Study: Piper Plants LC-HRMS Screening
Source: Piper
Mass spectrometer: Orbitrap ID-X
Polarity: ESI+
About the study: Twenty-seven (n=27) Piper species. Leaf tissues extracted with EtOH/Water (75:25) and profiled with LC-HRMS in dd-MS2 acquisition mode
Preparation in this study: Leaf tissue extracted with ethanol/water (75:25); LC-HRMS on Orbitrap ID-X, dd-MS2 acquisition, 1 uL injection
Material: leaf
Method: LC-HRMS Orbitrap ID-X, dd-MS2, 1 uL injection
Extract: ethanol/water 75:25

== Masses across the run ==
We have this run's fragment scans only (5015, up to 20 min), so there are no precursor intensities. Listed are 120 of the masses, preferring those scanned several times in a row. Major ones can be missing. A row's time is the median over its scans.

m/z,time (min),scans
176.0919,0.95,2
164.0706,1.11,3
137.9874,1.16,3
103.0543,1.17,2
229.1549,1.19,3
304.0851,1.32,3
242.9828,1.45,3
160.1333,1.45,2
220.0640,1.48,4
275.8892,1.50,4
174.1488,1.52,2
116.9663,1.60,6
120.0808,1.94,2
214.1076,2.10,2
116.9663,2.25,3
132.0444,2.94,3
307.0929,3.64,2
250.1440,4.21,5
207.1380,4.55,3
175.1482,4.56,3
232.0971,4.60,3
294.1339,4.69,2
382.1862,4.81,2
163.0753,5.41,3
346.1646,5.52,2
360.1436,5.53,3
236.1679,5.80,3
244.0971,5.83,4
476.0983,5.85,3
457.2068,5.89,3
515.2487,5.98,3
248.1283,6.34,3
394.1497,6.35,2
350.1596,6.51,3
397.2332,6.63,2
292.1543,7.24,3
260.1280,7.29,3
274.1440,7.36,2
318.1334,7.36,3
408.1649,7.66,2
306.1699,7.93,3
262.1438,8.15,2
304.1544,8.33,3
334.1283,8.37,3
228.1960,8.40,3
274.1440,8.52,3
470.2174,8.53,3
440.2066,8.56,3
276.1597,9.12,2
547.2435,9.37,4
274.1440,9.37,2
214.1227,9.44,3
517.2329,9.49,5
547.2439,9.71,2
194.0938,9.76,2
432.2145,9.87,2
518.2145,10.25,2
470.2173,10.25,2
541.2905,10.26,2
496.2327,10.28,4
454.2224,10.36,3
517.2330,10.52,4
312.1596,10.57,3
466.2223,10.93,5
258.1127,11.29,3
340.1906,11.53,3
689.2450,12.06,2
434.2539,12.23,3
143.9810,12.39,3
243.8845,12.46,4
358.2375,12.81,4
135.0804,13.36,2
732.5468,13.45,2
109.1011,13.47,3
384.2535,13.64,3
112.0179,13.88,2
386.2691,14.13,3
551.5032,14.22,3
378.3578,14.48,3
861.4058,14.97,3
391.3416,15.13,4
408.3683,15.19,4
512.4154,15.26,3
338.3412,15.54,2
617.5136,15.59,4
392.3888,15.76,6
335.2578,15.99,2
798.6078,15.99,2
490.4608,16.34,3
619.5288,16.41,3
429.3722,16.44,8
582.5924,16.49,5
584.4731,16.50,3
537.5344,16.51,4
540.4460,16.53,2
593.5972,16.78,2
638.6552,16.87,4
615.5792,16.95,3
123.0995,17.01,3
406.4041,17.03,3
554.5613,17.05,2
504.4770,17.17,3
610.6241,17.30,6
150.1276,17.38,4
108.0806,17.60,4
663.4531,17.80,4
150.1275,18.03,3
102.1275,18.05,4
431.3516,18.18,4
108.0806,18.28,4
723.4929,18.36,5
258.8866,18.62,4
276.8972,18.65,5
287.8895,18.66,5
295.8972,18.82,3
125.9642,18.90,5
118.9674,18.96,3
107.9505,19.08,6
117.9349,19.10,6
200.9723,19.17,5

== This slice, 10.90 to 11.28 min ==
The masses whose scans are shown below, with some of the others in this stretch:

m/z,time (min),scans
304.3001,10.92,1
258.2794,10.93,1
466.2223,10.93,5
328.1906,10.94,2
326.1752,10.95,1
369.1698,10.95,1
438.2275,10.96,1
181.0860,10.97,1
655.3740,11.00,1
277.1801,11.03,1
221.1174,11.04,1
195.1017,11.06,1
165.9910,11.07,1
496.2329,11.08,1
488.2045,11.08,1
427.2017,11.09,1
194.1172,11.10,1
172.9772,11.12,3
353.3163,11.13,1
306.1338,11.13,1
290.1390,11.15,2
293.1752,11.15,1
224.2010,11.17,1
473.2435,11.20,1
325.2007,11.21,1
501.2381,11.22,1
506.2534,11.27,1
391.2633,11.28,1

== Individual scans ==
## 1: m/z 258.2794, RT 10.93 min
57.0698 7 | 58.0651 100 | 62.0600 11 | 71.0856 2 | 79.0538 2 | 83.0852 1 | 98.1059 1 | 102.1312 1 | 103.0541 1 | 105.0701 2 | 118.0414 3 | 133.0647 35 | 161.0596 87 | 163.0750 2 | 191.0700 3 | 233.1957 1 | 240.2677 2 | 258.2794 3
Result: The ion is C16H36NO+.

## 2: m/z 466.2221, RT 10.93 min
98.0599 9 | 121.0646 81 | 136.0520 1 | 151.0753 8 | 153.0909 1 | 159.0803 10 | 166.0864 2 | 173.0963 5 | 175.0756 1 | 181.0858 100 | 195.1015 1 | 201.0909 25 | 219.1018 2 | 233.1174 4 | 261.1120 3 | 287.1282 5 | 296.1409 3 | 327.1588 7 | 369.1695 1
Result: The ion is C27H32NO6+. Estimated probability 0.94.
Assigned peaks: 98.0599 = C5H8NO+; 121.0646 = C8H9O+; 151.0753 = C9H11O2+; 159.0803 = C11H11O+; 173.0963 = C12H13O+; 181.0858 = C10H13O3+; 201.0909 = C13H13O2+; 287.1282 = C17H19O4+; 327.1588 = C20H23O4+

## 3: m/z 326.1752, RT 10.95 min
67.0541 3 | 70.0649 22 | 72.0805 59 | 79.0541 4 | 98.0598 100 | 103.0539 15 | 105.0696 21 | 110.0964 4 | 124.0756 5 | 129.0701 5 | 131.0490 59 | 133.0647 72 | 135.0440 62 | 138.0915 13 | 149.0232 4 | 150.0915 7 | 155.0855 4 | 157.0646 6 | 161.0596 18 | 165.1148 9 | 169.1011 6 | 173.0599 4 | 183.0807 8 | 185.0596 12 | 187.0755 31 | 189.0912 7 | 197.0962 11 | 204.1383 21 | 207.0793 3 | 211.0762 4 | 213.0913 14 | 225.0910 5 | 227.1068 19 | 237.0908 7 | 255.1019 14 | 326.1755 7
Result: The ion is C20H24NO3+. Estimated probability 1.00. Class: Benzodioxoles.
Assigned peaks: 70.0649 = C4H8N+; 72.0805 = C4H10N+; 79.0541 = C6H7+; 98.0598 = C5H8NO+; 103.0539 = C8H7+; 105.0696 = C8H9+; 124.0756 = C7H10NO+; 129.0701 = C10H9+; 131.0490 = C9H7O+; 133.0647 = C9H9O+; 135.0440 = C8H7O2+; 138.0915 = C8H12NO+; 150.0915 = C9H12NO+; 155.0855 = C12H11+; 157.0646 = C11H9O+; 161.0596 = C10H9O2+; 169.1011 = C13H13+; 183.0807 = C13H11O+; 185.0596 = C12H9O2+; 187.0755 = C12H11O2+; 189.0912 = C12H13O2+; 197.0962 = C14H13O+; 204.1383 = C13H18NO+; 213.0913 = C14H13O2+; 225.0910 = C15H13O2+; 227.1068 = C15H15O2+; 237.0908 = C16H13O2+; 255.1019 = C16H15O3+; 326.1755 = precursor

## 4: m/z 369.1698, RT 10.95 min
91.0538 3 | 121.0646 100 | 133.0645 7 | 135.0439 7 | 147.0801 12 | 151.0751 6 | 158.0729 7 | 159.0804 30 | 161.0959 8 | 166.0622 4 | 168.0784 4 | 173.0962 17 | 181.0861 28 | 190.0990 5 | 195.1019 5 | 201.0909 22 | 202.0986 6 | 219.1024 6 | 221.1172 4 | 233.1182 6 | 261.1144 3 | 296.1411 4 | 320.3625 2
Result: Tentative composition C22H25O5+. Estimated probability 0.81.
Assigned peaks: 121.0646 = C8H9O+; 133.0645 = C9H9O+; 135.0439 = C8H7O2+; 147.0801 = C10H11O+; 151.0751 = C9H11O2+; 159.0804 = C11H11O+; 161.0959 = C11H13O+; 173.0962 = C12H13O+; 181.0861 = C10H13O3+; 195.1019 = C11H15O3+; 201.0909 = C13H13O2+; 221.1172 = C13H17O3+

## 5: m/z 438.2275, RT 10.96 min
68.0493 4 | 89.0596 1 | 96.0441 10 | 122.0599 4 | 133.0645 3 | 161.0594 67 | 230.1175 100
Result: The ion is C26H32NO5+. Estimated probability 0.96.
Assigned peaks: 68.0493 = C4H6N+; 96.0441 = C5H6NO+; 122.0599 = C7H8NO+; 161.0594 = C10H9O2+; 230.1175 = C14H16NO2+

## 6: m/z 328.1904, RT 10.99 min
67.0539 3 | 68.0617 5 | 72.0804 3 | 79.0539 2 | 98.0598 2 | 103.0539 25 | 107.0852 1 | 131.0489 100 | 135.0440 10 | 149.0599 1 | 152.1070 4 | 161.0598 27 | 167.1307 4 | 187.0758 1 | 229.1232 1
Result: The ion is C20H26NO3+. Estimated probability 1.00. Class: Benzodioxoles.
Assigned peaks: 103.0539 = C8H7+; 131.0489 = C9H7O+; 135.0440 = C8H7O2+; 161.0598 = C10H9O2+

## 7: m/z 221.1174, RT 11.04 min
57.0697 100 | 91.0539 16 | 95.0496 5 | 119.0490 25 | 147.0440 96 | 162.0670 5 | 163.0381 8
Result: The ion is C13H17O3+. Estimated probability 1.00.
Assigned peaks: 57.0697 = C4H9+; 91.0539 = C7H7+; 95.0496 = C6H7O+; 119.0490 = C8H7O+; 147.0440 = C9H7O2+; 163.0381 = C9H7O3+

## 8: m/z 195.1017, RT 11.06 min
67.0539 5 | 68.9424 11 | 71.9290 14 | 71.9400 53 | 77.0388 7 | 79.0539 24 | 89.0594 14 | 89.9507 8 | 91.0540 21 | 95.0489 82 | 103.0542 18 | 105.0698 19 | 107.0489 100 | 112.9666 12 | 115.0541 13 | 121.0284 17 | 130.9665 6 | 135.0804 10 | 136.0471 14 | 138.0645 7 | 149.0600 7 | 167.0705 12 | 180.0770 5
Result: Ion C11H15O3+, likely [M+H]+ of C11H14O3; structure open. Estimated probability 0.94.
Assigned peaks: 67.0539 = C5H7+; 77.0388 = C6H5+; 79.0539 = C6H7+; 91.0540 = C7H7+; 95.0489 = C6H7O+; 103.0542 = C8H7+; 105.0698 = C8H9+; 107.0489 = C7H7O+; 115.0541 = C9H7+; 121.0284 = C7H5O2+; 135.0804 = C9H11O+; 149.0600 = C9H9O2+; 167.0705 = C9H11O3+

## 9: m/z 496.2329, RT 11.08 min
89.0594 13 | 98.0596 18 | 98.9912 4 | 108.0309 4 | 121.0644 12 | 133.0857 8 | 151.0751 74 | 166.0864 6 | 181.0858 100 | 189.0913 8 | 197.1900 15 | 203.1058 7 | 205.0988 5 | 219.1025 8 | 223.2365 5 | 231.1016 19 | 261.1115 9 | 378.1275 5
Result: Tentative composition C28H34NO7+. Estimated probability 0.83.
Assigned peaks: 98.0596 = C5H8NO+; 121.0644 = C8H9O+; 151.0751 = C9H11O2+; 166.0864 = C9H12NO2+; 181.0858 = C10H13O3+; 189.0913 = C12H13O2+; 197.1900 = C13H25O+; 203.1058 = C13H15O2+; 231.1016 = C14H15O3+; 261.1115 = C15H17O4+

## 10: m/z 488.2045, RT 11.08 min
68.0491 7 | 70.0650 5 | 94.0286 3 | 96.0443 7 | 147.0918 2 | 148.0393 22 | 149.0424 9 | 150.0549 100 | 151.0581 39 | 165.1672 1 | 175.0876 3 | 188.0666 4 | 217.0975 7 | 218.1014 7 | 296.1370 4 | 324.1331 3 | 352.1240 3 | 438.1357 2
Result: By mass alone: 96.0443 C5H6NO+, 70.0650 C4H8N+, 68.0491 C4H6N+. Formula: undetermined. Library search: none.

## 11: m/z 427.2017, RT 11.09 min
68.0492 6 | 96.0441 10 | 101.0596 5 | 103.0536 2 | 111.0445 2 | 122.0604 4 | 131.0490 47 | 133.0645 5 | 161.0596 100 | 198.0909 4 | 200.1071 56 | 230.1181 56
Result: Tentative composition C27H27N2O3+. Estimated probability 0.58.
Assigned peaks: 68.0492 = C4H6N+; 96.0441 = C5H6NO+; 101.0596 = C5H9O2+; 122.0604 = C7H8NO+; 131.0490 = C9H7O+; 133.0645 = C9H9O+; 161.0596 = C10H9O2+; 200.1071 = C13H14NO+; 230.1181 = C14H16NO2+

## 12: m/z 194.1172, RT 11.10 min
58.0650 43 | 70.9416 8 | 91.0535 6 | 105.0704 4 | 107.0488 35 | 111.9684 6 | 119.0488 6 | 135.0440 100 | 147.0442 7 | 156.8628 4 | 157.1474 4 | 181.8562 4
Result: [M]+ of C11H16NO2; a weak lead is (4-carboxyphenyl)methyl-trimethylazanium, C[N+](C)(C)Cc1ccc(C(=O)O)cc1 or something close to it. Estimated probability 0.52.
Assigned peaks: 58.0650 = C3H8N+; 91.0535 = C7H7+; 107.0488 = C7H7O+; 119.0488 = C8H7O+; 135.0440 = C8H7O2+
Ranked candidates for C11H16NO2 [M]+: (4-carboxyphenyl)methyl-trimethylazanium, C[N+](C)(C)Cc1ccc(C(=O)O)cc1: 0.47; (3-carboxyphenyl)methyl-trimethylazanium, C[N+](C)(C)Cc1cccc(C(=O)O)c1: 0.06; none of these: 0.47

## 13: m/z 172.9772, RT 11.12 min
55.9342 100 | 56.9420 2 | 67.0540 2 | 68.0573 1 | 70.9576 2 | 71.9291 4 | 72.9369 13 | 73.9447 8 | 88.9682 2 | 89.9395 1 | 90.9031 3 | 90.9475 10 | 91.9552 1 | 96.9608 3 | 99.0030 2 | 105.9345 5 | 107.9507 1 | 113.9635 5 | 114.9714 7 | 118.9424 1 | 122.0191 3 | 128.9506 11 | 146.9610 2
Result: Likely inorganic or metal-containing ion. Estimated probability 0.80.

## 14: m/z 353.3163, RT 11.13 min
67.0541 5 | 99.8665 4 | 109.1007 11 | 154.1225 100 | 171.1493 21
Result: Ion C21H41N2O2+, likely [M+H]+ of C21H40N2O2; structure open. Estimated probability 0.89.
Assigned peaks: 67.0541 = C5H7+; 109.1007 = C8H13+; 154.1225 = C9H16NO+; 171.1493 = C9H19N2O+

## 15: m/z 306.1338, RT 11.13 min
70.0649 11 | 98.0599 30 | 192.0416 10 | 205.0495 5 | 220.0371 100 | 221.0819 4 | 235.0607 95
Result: [M+H]+ of C16H19NO5; a weak lead is COc1c(C=CC(=O)N2CCCC2)cc2c(c1OC)OCO2 or something close to it. Estimated probability 0.51.
Assigned peaks: 70.0649 = C4H8N+; 98.0599 = C5H8NO+; 192.0416 = C10H8O4+•; 205.0495 = C11H9O4+; 220.0371 = C11H8O5+•; 235.0607 = C12H11O5+
Ranked candidates for C16H19NO5 [M+H]+: COc1c(C=CC(=O)N2CCCC2)cc2c(c1OC)OCO2: 0.29; COc1cc(C=CC(=O)N2CCCC2)c(OC)c2c1OCO2: 0.29; none of these: 0.42

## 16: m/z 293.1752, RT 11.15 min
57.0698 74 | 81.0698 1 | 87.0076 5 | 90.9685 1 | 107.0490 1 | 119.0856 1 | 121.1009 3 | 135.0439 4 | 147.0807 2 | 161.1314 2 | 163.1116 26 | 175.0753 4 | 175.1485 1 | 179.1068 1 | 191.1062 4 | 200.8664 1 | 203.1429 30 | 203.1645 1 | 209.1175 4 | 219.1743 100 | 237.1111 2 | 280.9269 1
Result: Ion C17H25O4+, likely [M+H]+ of C17H24O4; structure open. Estimated probability 0.99.
Assigned peaks: 57.0698 = C4H9+; 87.0076 = C3H3O3+; 135.0439 = C8H7O2+; 163.1116 = C11H15O+; 175.0753 = C11H11O2+; 191.1062 = C12H15O2+; 203.1429 = C14H19O+; 219.1743 = C15H23O+
Ranked candidates for C17H24O4 [M+H]+: 3-(3,5-ditert-butyl-4-hydroxyphenyl)-2-oxopropanoic acid, CC(C)(C)c1cc(CC(=O)C(=O)O)cc(C(C)(C)C)c1O: 0.48; none of these: 0.52

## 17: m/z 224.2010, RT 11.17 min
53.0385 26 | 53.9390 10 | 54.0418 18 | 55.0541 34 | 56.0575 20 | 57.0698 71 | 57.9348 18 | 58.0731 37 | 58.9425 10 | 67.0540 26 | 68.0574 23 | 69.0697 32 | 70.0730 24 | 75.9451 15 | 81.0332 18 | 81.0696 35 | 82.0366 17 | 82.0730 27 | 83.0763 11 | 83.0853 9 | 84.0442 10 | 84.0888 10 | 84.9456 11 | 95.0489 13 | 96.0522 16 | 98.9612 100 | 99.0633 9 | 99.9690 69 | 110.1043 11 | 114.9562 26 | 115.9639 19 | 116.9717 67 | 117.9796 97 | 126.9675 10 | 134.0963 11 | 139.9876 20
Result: The ion is C14H26NO+. Much of the strong signal is not assigned to this ion.

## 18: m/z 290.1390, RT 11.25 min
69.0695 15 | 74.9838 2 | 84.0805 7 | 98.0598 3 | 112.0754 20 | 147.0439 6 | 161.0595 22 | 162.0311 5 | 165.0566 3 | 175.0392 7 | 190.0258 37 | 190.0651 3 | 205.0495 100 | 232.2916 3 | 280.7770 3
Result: [M+H]+ of C16H19NO4; a weak lead is COc1cc2c(cc1C=CC(=O)N1CCCCC1)OCO2 or something close to it. Estimated probability 0.52.
Assigned peaks: 69.0695 = C5H9+; 84.0805 = C5H10N+; 112.0754 = C6H10NO+; 147.0439 = C9H7O2+; 161.0595 = C10H9O2+; 175.0392 = C10H7O3+; 190.0258 = C10H6O4+•; 205.0495 = C11H9O4+
Ranked candidates for C16H19NO4 [M+H]+: COc1cc2c(cc1C=CC(=O)N1CCCCC1)OCO2: 0.40; COc1cc(C=CC(=O)N2CCCCC2)cc2c1OCO2: 0.04; none of these: 0.56

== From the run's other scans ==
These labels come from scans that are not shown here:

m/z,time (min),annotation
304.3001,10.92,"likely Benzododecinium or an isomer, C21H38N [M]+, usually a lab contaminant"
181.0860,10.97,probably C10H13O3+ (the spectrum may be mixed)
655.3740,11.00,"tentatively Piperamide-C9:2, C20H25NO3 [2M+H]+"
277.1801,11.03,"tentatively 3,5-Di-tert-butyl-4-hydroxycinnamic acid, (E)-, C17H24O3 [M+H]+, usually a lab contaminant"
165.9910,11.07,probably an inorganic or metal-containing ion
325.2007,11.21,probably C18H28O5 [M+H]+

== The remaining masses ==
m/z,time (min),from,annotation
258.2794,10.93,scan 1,probably C16H36NO+
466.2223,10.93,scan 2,C27H32NO6+
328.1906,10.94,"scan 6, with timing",probably [M+H]+ of the molecule that gives 655.3740 (tentatively Piperamide-C9:2)
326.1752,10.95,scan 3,C20H24NO3+
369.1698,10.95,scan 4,tentatively C22H25O5+
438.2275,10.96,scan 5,C26H32NO5+
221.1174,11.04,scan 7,C13H17O3+
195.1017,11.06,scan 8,probably C11H14O3 [M+H]+
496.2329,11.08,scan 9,tentatively C28H34NO7+
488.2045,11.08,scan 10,unassigned
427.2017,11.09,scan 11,tentatively C27H27N2O3+
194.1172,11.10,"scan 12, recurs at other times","tentatively (4-carboxyphenyl)methyl-trimethylazanium or an isomer, C11H16NO2 [M]+, usually a lab contaminant (perhaps background, or a peak's tail)"
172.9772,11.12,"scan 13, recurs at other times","probably an inorganic or metal-containing ion (perhaps background, or a peak's tail)"
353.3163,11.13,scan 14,probably C21H40N2O2 [M+H]+
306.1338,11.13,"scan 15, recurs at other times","tentatively COc1c(C=CC(=O)N2CCCC2)cc2c(c1OC)OCO2 or an isomer, C16H19NO5 [M+H]+ (perhaps background, or a peak's tail)"
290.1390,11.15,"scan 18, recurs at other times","tentatively COc1cc2c(cc1C=CC(=O)N1CCCCC1)OCO2 or an isomer, C16H19NO4 [M+H]+ (perhaps background, or a peak's tail)"
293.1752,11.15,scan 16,probably C17H24O4 [M+H]+
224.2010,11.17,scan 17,probably C14H26NO+ (the spectrum may be mixed)
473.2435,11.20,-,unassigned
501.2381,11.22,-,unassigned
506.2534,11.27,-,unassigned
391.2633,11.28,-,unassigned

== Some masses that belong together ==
- At 11.00 min, 2 masses probably come from one molecule, tentatively Piperamide-C9:2 (C20H25NO3): 655.3740 [2M+H]+ and 328.1906 [M+H]+.